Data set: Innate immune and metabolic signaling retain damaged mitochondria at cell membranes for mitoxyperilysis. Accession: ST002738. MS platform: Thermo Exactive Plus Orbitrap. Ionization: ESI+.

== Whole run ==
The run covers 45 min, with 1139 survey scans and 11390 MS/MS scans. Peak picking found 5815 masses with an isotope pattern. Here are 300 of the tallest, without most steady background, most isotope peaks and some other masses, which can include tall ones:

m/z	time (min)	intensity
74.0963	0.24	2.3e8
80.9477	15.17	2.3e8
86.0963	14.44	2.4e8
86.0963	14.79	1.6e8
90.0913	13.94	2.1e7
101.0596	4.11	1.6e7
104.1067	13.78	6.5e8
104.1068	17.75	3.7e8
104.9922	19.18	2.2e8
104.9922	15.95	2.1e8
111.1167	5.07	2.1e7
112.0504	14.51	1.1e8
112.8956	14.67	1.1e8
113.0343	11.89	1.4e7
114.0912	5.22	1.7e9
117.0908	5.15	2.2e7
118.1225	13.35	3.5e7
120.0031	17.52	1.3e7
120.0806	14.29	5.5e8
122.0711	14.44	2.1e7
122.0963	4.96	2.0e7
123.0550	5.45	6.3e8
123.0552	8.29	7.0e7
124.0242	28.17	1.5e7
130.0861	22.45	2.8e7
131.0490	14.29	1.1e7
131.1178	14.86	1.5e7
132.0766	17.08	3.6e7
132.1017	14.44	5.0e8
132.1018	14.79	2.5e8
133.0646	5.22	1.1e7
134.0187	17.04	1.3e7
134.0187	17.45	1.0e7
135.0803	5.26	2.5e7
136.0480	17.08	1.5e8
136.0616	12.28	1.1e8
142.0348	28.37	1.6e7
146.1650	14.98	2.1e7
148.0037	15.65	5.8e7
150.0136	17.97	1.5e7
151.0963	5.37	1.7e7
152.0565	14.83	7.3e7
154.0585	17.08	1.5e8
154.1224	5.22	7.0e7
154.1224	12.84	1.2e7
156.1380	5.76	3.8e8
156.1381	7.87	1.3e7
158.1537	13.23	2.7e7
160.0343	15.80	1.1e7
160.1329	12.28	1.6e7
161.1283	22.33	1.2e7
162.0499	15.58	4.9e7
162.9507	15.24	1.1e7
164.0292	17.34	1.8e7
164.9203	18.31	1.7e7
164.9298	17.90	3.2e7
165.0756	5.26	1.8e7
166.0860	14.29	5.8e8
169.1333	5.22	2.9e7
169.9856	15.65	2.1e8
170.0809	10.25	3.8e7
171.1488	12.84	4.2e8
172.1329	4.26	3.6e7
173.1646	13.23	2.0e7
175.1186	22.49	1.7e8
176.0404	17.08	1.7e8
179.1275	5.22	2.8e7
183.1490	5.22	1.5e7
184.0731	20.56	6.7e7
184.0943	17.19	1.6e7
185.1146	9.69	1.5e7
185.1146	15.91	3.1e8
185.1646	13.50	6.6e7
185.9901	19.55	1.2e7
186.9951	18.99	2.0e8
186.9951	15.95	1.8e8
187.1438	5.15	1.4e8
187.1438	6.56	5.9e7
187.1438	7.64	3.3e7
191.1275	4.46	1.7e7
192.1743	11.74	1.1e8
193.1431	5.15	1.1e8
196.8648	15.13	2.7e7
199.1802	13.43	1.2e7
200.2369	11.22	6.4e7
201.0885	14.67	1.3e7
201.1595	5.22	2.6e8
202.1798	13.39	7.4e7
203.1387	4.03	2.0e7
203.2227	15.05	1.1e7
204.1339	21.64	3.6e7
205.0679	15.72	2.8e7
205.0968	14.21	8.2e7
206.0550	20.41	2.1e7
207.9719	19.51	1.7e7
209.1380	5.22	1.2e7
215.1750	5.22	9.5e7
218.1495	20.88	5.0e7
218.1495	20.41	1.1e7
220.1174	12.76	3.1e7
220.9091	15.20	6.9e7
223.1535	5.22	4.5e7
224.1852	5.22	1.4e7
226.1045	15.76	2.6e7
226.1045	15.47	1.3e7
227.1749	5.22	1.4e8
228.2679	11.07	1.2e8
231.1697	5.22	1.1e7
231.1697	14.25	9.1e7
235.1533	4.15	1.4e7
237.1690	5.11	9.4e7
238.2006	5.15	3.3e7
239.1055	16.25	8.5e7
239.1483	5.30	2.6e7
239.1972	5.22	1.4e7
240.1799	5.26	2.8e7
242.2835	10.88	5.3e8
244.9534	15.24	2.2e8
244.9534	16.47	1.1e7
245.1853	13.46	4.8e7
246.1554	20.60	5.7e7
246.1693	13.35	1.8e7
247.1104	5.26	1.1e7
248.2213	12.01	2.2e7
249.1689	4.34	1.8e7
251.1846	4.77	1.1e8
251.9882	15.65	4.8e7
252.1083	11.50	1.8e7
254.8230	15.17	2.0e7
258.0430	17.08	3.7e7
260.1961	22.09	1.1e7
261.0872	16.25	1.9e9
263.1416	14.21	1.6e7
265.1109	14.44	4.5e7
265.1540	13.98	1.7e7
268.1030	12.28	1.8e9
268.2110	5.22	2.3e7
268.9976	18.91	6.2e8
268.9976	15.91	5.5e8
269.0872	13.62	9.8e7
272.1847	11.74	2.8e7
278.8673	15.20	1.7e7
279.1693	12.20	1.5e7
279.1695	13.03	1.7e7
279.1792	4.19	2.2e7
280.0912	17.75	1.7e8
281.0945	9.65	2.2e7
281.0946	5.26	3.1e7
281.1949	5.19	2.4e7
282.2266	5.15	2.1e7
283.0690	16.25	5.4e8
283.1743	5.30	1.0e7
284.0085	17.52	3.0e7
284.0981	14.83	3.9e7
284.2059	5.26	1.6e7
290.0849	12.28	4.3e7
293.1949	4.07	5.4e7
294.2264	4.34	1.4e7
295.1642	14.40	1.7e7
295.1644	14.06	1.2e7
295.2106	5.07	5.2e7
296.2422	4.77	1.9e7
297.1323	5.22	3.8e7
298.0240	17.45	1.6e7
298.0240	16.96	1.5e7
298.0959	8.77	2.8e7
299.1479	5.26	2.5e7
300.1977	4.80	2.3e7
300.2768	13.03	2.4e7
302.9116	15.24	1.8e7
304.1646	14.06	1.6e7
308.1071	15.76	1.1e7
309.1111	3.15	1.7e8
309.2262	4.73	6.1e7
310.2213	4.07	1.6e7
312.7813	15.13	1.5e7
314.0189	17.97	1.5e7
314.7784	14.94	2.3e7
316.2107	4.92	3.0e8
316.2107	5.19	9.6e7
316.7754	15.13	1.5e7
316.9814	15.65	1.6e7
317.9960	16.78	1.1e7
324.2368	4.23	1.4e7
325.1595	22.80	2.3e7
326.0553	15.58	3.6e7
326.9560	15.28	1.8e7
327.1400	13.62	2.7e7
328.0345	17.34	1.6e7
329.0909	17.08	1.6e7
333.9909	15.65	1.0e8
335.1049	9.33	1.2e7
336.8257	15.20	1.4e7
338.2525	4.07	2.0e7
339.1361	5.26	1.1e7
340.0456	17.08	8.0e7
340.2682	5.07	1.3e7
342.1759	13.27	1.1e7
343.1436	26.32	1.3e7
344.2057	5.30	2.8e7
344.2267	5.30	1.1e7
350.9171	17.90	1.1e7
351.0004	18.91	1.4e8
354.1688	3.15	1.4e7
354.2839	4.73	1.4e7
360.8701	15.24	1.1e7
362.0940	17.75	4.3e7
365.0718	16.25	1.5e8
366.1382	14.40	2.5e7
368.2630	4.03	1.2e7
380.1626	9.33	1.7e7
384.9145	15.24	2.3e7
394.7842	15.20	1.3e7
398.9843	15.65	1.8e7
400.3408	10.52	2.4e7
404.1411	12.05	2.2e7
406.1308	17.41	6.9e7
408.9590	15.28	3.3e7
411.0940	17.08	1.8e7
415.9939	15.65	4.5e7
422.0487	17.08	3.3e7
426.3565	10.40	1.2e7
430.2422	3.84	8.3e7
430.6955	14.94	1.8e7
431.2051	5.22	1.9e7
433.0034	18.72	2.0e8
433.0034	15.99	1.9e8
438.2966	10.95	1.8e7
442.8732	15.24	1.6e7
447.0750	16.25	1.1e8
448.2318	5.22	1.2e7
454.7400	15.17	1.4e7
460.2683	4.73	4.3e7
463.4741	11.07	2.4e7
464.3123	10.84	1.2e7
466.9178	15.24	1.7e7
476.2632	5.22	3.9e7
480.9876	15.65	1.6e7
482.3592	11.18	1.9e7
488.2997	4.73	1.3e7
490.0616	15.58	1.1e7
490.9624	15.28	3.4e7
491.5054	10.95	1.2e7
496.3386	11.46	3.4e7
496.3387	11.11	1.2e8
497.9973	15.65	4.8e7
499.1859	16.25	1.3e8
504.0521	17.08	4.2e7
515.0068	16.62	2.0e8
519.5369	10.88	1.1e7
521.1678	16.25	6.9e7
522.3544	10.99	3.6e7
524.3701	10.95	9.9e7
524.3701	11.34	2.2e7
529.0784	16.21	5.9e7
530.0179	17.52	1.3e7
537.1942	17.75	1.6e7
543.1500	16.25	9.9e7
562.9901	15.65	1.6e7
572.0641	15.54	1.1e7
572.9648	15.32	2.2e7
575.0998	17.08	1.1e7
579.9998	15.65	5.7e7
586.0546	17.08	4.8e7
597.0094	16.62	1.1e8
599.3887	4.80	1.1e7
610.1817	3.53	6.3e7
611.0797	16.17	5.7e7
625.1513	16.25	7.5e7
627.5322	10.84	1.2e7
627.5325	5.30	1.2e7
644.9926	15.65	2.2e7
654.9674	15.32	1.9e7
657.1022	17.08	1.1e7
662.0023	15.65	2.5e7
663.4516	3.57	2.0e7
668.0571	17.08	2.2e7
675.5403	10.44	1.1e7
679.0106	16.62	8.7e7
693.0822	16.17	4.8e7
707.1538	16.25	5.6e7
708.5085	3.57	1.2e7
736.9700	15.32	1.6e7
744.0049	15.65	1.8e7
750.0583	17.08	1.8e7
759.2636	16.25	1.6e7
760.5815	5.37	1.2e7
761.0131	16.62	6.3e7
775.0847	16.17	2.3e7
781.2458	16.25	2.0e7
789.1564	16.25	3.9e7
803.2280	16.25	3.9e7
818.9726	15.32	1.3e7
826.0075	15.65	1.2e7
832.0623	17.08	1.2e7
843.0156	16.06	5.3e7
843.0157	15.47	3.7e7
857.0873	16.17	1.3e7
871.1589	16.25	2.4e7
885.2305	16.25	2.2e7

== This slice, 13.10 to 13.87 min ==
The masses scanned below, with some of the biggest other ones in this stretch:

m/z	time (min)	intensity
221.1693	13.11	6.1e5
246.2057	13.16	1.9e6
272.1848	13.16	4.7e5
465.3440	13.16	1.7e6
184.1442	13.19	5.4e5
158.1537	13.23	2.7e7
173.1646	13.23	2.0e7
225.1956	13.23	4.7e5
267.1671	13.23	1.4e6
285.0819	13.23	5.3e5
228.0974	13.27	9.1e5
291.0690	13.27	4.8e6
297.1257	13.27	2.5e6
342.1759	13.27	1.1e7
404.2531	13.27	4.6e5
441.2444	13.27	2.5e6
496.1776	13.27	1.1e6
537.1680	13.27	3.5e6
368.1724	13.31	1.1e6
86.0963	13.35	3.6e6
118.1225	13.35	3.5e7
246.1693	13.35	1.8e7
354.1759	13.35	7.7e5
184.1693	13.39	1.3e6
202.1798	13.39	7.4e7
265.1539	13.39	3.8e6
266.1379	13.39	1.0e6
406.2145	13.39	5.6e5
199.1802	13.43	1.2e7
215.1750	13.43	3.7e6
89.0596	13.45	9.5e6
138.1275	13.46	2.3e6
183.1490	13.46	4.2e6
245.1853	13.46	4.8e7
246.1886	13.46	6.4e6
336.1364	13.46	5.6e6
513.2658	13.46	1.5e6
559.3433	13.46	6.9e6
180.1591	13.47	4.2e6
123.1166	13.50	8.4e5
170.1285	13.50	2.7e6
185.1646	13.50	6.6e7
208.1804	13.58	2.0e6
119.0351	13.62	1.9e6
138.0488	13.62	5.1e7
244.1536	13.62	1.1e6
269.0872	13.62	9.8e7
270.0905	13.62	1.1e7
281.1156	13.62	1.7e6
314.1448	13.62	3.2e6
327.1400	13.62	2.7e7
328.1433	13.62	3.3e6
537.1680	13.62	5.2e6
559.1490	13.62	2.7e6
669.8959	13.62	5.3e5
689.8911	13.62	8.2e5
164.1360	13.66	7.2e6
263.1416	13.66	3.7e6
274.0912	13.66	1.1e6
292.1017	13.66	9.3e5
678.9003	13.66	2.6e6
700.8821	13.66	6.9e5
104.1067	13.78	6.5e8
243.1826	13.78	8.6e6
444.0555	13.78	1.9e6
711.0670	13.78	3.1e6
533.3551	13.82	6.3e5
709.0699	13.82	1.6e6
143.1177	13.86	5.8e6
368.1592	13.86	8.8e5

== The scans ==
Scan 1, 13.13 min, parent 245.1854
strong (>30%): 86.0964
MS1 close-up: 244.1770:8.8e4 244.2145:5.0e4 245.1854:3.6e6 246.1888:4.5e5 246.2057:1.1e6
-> Ion C12H25N2O3+, likely [M+H]+ of C12H24N2O3; structure open. Class: Carboxylic acids and derivatives.
Structure candidates for C12H24N2O3 [M+H]+, most likely first:
  6% Isoleucylisoleucine, CCC(C)C(N)C(=O)NC(C(=O)O)C(C)CC
  5% Leucylleucine, CC(C)CC(N)C(=O)NC(CC(C)C)C(=O)O
  5% H-Leu-Ile-OH, CCC(C)C(NC(=O)C(N)CC(C)C)C(=O)O
  4% H-Ile-Leu-OH, CCC(C)C(N)C(=O)NC(CC(C)C)C(=O)O
  80% something else
Peak assignments:
  86.0964 C5H12N+

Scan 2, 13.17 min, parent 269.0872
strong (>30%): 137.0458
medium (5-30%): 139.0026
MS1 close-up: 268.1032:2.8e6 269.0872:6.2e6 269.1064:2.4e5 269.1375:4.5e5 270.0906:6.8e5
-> Likely Inosine, O=c1nc[nH]c2c1ncn2C1OC(CO)C(O)C1O (C10H12N4O5, [M+H]+).
Structure candidates for C10H12N4O5 [M+H]+, most likely first:
  74% Inosine, O=c1nc[nH]c2c1ncn2C1OC(CO)C(O)C1O
  8% Allopurinol riboside, OCC1OC(n2ncc3c(O)ncnc32)C(O)C1O
  18% something else
Peak assignments:
  137.0458 C5H5N4O+ (piece *n1cnc2c(=O)nc[nH]c21)

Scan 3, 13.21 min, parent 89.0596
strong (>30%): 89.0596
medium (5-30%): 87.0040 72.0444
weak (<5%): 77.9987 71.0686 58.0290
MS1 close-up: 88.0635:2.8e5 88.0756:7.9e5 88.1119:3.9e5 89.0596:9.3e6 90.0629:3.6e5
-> Tentative composition C4H9O2+.

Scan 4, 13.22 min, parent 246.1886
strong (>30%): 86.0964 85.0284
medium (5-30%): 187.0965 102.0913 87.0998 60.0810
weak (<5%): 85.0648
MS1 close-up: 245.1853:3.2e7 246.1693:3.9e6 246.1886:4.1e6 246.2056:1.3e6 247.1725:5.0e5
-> Ion C12H25N2O3+, likely [M+H]+ of C12H24N2O3; structure open. Class: Carboxylic acids and derivatives. What was isolated is the M+1 isotope of that ion. The spectrum may be mixed.

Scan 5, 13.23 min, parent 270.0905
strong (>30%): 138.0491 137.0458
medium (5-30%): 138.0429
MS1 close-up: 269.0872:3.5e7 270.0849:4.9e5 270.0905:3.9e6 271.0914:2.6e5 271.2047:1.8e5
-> The ion is C10H13N4O5+. What was isolated is the M+1 isotope of that ion.

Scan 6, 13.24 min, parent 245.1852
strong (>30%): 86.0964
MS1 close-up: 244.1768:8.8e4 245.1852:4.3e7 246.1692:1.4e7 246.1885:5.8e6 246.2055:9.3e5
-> Ion C12H25N2O3+, likely [M+H]+ of C12H24N2O3; structure open. Class: Carboxylic acids and derivatives.
Structure candidates for C12H24N2O3 [M+H]+, most likely first:
  6% Isoleucylisoleucine, CCC(C)C(N)C(=O)NC(C(=O)O)C(C)CC
  5% Leucylleucine, CC(C)CC(N)C(=O)NC(CC(C)C)C(=O)O
  5% H-Leu-Ile-OH, CCC(C)C(NC(=O)C(N)CC(C)C)C(=O)O
  4% H-Ile-Leu-OH, CCC(C)C(N)C(=O)NC(CC(C)C)C(=O)O
  80% something else
Peak assignments:
  86.0964 C5H12N+

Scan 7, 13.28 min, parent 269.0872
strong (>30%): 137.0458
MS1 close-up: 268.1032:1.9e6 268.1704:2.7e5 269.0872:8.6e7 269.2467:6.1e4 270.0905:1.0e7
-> Likely Inosine, O=c1nc[nH]c2c1ncn2C1OC(CO)C(O)C1O (C10H12N4O5, [M+H]+). Class: Purine nucleosides.
Structure candidates for C10H12N4O5 [M+H]+, most likely first:
  74% Inosine, O=c1nc[nH]c2c1ncn2C1OC(CO)C(O)C1O
  10% Allopurinol riboside, OCC1OC(n2ncc3c(O)ncnc32)C(O)C1O
  16% something else
Peak assignments:
  137.0458 C5H5N4O+ (piece *n1cnc2c(=O)nc[nH]c21)

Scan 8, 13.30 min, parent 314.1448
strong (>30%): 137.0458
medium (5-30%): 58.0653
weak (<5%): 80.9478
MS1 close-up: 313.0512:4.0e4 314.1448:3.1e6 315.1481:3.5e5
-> Tentative composition C12H20N5O5+.
Peak assignments:
  137.0458 C5H5N4O+
  58.0653 C3H8N+

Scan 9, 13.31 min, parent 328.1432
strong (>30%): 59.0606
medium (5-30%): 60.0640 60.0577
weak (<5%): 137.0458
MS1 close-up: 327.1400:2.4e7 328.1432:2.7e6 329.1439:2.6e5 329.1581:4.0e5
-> By mass alone: 59.0606 C2H7N2+. Candidate ion formulas, none certain: C21H18N3O+, score 0.32; C13H22N5O3S+, score 0.12. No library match.

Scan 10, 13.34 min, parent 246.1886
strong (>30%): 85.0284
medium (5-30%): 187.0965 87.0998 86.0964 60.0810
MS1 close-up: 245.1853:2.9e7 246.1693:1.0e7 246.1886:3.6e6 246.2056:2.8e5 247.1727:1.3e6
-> Ion C12H25N2O3+, likely [M+H]+ of C12H24N2O3; structure open. What was isolated is the M+1 isotope of that ion. The spectrum may be mixed.

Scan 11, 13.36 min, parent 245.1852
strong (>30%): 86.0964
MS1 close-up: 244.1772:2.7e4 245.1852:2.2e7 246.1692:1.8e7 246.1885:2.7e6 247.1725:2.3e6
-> Ion C12H25N2O3+, likely [M+H]+ of C12H24N2O3; structure open. Class: Carboxylic acids and derivatives.
Structure candidates for C12H24N2O3 [M+H]+, most likely first:
  6% Isoleucylisoleucine, CCC(C)C(N)C(=O)NC(C(=O)O)C(C)CC
  5% Leucylleucine, CC(C)CC(N)C(=O)NC(CC(C)C)C(=O)O
  5% H-Leu-Ile-OH, CCC(C)C(NC(=O)C(N)CC(C)C)C(=O)O
  4% H-Ile-Leu-OH, CCC(C)C(N)C(=O)NC(CC(C)C)C(=O)O
  80% something else
Peak assignments:
  86.0964 C5H12N+

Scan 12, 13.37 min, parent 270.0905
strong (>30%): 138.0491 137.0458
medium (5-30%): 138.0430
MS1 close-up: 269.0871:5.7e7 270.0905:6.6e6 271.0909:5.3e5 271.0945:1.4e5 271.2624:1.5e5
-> Tentatively Inosine, O=c1nc[nH]c2c1ncn2C1OC(CO)C(O)C1O (C10H12N4O5, [M+H]+). What was isolated is the M+1 isotope of that ion.

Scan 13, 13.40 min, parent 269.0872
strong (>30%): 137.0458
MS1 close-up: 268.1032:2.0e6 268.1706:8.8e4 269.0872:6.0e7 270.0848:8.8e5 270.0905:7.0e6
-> Likely Inosine, O=c1nc[nH]c2c1ncn2C1OC(CO)C(O)C1O (C10H12N4O5, [M+H]+). Class: Purine nucleosides.
Structure candidates for C10H12N4O5 [M+H]+, most likely first:
  74% Inosine, O=c1nc[nH]c2c1ncn2C1OC(CO)C(O)C1O
  10% Allopurinol riboside, OCC1OC(n2ncc3c(O)ncnc32)C(O)C1O
  16% something else
Peak assignments:
  137.0458 C5H5N4O+ (piece *n1cnc2c(=O)nc[nH]c21)

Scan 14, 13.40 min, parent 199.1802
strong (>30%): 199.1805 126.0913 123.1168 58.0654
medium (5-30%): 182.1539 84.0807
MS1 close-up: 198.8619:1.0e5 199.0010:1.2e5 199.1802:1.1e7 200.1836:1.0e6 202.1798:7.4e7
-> Likely N-(2,2,6,6-tetramethylpiperidin-4-yl)acetamide, CC(=O)NC1CC(C)(C)NC(C)(C)C1 (C11H22N2O, [M+H]+).
Structure candidates for C11H22N2O [M+H]+, most likely first:
  75% N-(2,2,6,6-tetramethylpiperidin-4-yl)acetamide, CC(=O)NC1CC(C)(C)NC(C)(C)C1
  25% something else
Peak assignments:
  199.1805 C11H23N2O+ (precursor)
  182.1539 C11H20NO+
  126.0913 C7H12NO+
  123.1168 C9H15+
  84.0807 C5H10N+ tetrahydropyridinium (piperidine type)
  58.0654 C3H8N+

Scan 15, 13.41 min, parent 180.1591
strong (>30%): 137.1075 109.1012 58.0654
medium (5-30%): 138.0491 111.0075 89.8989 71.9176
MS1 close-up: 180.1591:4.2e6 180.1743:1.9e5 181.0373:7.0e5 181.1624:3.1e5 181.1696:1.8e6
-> Formula: undetermined. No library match.

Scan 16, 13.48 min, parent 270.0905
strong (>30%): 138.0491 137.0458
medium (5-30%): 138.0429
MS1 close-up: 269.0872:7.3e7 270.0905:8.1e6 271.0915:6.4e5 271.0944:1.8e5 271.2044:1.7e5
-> Tentatively Inosine, O=c1nc[nH]c2c1ncn2C1OC(CO)C(O)C1O (C10H12N4O5, [M+H]+). What was isolated is the M+1 isotope of that ion.

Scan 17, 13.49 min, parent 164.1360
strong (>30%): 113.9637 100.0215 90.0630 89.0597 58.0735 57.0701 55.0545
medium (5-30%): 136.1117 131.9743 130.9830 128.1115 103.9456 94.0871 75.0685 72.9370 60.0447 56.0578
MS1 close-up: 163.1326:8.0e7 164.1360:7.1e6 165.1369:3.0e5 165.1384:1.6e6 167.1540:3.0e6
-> Formula: undetermined. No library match.

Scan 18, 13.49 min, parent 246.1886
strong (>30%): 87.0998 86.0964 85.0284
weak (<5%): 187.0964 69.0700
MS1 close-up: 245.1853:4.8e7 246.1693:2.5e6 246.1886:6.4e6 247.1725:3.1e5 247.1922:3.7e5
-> Ion C12H25N2O3+, likely [M+H]+ of C12H24N2O3; structure open. What was isolated is the M+1 isotope of that ion.

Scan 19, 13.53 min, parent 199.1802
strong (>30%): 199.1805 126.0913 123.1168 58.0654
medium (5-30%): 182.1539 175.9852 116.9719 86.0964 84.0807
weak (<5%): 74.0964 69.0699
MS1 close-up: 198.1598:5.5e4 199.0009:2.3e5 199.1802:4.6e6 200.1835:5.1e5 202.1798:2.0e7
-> Likely N-(2,2,6,6-tetramethylpiperidin-4-yl)acetamide, CC(=O)NC1CC(C)(C)NC(C)(C)C1 (C11H22N2O, [M+H]+). Class: Piperidines.
Structure candidates for C11H22N2O [M+H]+, most likely first:
  75% N-(2,2,6,6-tetramethylpiperidin-4-yl)acetamide, CC(=O)NC1CC(C)(C)NC(C)(C)C1
  25% something else
Peak assignments:
  199.1805 C11H23N2O+ (precursor)
  182.1539 C11H20NO+
  126.0913 C7H12NO+
  123.1168 C9H15+
  86.0964 C5H12N+
  84.0807 C5H10N+ tetrahydropyridinium (piperidine type)
  74.0964 C4H12N+
  69.0699 C5H9+
  58.0654 C3H8N+

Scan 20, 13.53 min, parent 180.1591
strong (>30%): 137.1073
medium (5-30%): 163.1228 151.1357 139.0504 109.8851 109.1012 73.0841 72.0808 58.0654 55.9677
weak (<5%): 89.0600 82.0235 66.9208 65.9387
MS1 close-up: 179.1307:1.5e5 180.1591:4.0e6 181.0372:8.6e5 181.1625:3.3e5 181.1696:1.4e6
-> Formula: undetermined. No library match.

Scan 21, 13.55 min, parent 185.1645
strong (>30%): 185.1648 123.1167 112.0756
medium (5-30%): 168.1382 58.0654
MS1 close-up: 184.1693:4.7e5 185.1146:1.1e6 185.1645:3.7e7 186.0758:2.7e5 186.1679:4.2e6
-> The ion is C10H21N2O+.
Peak assignments:
  185.1648 C10H21N2O+ (precursor)
  168.1382 C10H18NO+
  123.1167 C9H15+
  112.0756 C6H10NO+
  58.0654 C3H8N+

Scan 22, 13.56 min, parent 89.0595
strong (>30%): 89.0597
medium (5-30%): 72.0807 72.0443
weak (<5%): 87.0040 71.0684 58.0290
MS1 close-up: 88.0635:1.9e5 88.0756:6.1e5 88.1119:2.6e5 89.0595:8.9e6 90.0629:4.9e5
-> Tentative composition C4H9O2+. Another ion of the same compound would help confirm this.

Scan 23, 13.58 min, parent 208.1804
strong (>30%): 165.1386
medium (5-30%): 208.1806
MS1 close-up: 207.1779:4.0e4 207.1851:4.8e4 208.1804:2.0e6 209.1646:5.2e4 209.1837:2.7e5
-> The ion is C12H22N3+.
Peak assignments:
  208.1806 C12H22N3+ (precursor)
  165.1386 C10H17N2+

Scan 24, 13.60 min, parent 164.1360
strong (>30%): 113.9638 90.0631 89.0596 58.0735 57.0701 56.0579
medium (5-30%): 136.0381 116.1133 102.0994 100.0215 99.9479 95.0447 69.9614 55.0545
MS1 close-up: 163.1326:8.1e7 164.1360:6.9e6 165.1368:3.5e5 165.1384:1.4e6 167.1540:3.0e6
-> Formula: undetermined. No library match.

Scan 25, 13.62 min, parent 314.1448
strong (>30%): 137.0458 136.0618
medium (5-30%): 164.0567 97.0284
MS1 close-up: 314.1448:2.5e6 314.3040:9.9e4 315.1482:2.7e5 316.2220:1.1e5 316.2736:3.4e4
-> Candidate ion formulas, none certain: C12H20N5O5+, score 0.88. Top candidate: [M+H]+ of C12H19N5O5. Assuming C12H20N5O5+: assigned ions: 164.0567 C6H6N5O+, 137.0458 C5H5N4O+, 136.0618 C5H6N5+, 97.0284 C5H5O2+. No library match.

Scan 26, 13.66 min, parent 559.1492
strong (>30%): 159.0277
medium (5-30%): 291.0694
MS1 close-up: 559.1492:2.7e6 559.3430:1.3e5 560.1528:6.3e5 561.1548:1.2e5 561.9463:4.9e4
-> The ion is C20H24N8NaO10+.
Peak assignments:
  159.0277 C5H4N4NaO+

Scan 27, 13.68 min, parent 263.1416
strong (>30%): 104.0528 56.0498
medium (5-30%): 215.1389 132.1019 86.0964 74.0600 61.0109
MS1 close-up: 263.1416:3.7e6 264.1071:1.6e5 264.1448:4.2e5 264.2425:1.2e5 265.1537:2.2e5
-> Ion C11H23N2O3S+, likely [M+H]+ of C11H22N2O3S; structure open.
Structure candidates for C11H22N2O3S [M+H]+, most likely first:
  42% methionylisoleucine, CCC(C)C(NC(=O)C(N)CCSC)C(=O)O
  17% Met-Leu, CSCCC(N)C(=O)NC(CC(C)C)C(=O)O
  41% something else
Peak assignments:
  215.1389 C10H19N2O3+
  132.1019 C6H14NO2+
  104.0528 C4H10NS+
  86.0964 C5H12N+
  74.0600 C3H8NO+
  61.0109 C2H5S+
  56.0498 C3H6N+

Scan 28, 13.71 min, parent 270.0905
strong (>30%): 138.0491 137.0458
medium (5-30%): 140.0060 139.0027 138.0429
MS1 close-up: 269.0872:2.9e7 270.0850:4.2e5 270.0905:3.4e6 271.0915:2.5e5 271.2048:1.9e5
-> Tentatively Inosine, O=c1nc[nH]c2c1ncn2C1OC(CO)C(O)C1O (C10H12N4O5, [M+H]+). What was isolated is the M+1 isotope of that ion.

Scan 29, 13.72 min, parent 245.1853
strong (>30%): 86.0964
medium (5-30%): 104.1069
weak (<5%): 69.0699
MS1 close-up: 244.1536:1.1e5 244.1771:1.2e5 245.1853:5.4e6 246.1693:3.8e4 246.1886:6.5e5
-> Ion C12H25N2O3+, likely [M+H]+ of C12H24N2O3; structure open. Class: Carboxylic acids and derivatives.
Structure candidates for C12H24N2O3 [M+H]+, most likely first:
  6% Isoleucylisoleucine, CCC(C)C(N)C(=O)NC(C(=O)O)C(C)CC
  5% Leucylleucine, CC(C)CC(N)C(=O)NC(CC(C)C)C(=O)O
  5% H-Leu-Ile-OH, CCC(C)C(NC(=O)C(N)CC(C)C)C(=O)O
  4% H-Ile-Leu-OH, CCC(C)C(N)C(=O)NC(CC(C)C)C(=O)O
  80% something else
Peak assignments:
  104.1069 C5H14NO+
  86.0964 C5H12N+
  69.0699 C5H9+

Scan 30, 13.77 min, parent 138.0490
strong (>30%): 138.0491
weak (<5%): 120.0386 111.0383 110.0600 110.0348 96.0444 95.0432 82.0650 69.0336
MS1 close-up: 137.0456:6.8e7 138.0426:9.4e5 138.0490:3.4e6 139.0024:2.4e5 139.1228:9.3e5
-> Tentative composition C5H5N4O+. What was isolated is the M+1 isotope of that ion.

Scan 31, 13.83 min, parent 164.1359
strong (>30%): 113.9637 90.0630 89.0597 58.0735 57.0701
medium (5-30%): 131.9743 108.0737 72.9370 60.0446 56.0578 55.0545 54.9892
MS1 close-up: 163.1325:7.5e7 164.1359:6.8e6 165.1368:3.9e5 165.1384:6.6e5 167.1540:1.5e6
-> Precursor loses C4H8 to 108.0737. Formula: undetermined. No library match.

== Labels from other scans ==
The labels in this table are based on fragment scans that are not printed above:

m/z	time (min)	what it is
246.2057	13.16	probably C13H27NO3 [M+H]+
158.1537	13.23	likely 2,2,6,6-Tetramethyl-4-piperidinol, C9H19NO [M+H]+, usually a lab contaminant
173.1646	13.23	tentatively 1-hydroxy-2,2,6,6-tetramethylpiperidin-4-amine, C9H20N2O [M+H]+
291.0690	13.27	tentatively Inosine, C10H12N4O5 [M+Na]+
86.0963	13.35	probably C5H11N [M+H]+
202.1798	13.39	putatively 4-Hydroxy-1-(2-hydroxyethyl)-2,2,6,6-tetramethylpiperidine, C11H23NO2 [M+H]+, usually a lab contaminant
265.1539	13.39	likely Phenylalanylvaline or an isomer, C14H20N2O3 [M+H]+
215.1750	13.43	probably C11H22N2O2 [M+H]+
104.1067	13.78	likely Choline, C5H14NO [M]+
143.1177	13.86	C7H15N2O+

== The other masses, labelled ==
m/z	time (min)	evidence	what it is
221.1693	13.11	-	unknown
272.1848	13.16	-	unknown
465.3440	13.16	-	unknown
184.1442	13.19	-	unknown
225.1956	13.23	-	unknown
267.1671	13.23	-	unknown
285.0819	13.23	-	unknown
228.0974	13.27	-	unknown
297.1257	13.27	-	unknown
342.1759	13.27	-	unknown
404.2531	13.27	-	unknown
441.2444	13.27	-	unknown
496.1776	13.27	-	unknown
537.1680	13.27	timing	probably [2M+H]+ of the molecule that gives 291.0690 (tentatively Inosine)
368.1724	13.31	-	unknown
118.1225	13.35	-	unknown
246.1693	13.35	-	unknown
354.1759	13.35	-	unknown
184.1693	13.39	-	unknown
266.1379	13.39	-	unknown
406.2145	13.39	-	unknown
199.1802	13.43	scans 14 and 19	likely N-(2,2,6,6-tetramethylpiperidin-4-yl)acetamide, C11H22N2O [M+H]+, usually a lab contaminant
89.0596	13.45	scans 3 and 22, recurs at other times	tentatively C4H9O2+ (perhaps background, or a peak's tail)
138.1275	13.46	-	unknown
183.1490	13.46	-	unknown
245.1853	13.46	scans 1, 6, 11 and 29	probably C12H24N2O3 [M+H]+
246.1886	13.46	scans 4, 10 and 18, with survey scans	probably an isotope peak of 245.1853
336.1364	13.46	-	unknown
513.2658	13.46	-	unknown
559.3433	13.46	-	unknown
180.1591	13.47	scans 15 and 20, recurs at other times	unknown (perhaps background, or a peak's tail)
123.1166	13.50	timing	probably an in-source fragment of the molecule that gives 185.1646 (C10H21N2O+)
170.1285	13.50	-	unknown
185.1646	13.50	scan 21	C10H21N2O+
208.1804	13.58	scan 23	C12H22N3+
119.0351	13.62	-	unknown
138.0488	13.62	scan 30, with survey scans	probably an isotope peak of 137.0455
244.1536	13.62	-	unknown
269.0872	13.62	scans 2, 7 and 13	likely Inosine, C10H12N4O5 [M+H]+
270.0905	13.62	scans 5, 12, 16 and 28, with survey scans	probably an isotope peak of 269.0872
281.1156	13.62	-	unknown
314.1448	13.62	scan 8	tentatively C12H20N5O5+
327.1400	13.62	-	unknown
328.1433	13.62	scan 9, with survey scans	probably an isotope peak of 327.1400
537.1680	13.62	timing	probably [2M+H]+ of the molecule that gives 269.0872 (likely Inosine)
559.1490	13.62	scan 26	C20H24N8NaO10+
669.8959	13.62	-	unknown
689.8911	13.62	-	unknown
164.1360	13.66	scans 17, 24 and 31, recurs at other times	unknown (perhaps background, or a peak's tail)
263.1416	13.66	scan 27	probably C11H22N2O3S [M+H]+
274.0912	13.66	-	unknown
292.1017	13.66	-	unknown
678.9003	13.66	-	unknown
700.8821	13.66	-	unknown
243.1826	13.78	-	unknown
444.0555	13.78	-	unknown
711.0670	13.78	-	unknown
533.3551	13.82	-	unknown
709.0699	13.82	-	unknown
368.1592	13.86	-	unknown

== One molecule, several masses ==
- At 13.27 min, 2 masses probably come from one molecule, tentatively Inosine (C10H12N4O5): 291.0690 [M+Na]+ and 537.1680 [2M+H]+.
- At 13.62 min, 2 masses probably come from one molecule, likely Inosine (C10H12N4O5): 269.0872 [M+H]+ and 537.1680 [2M+H]+.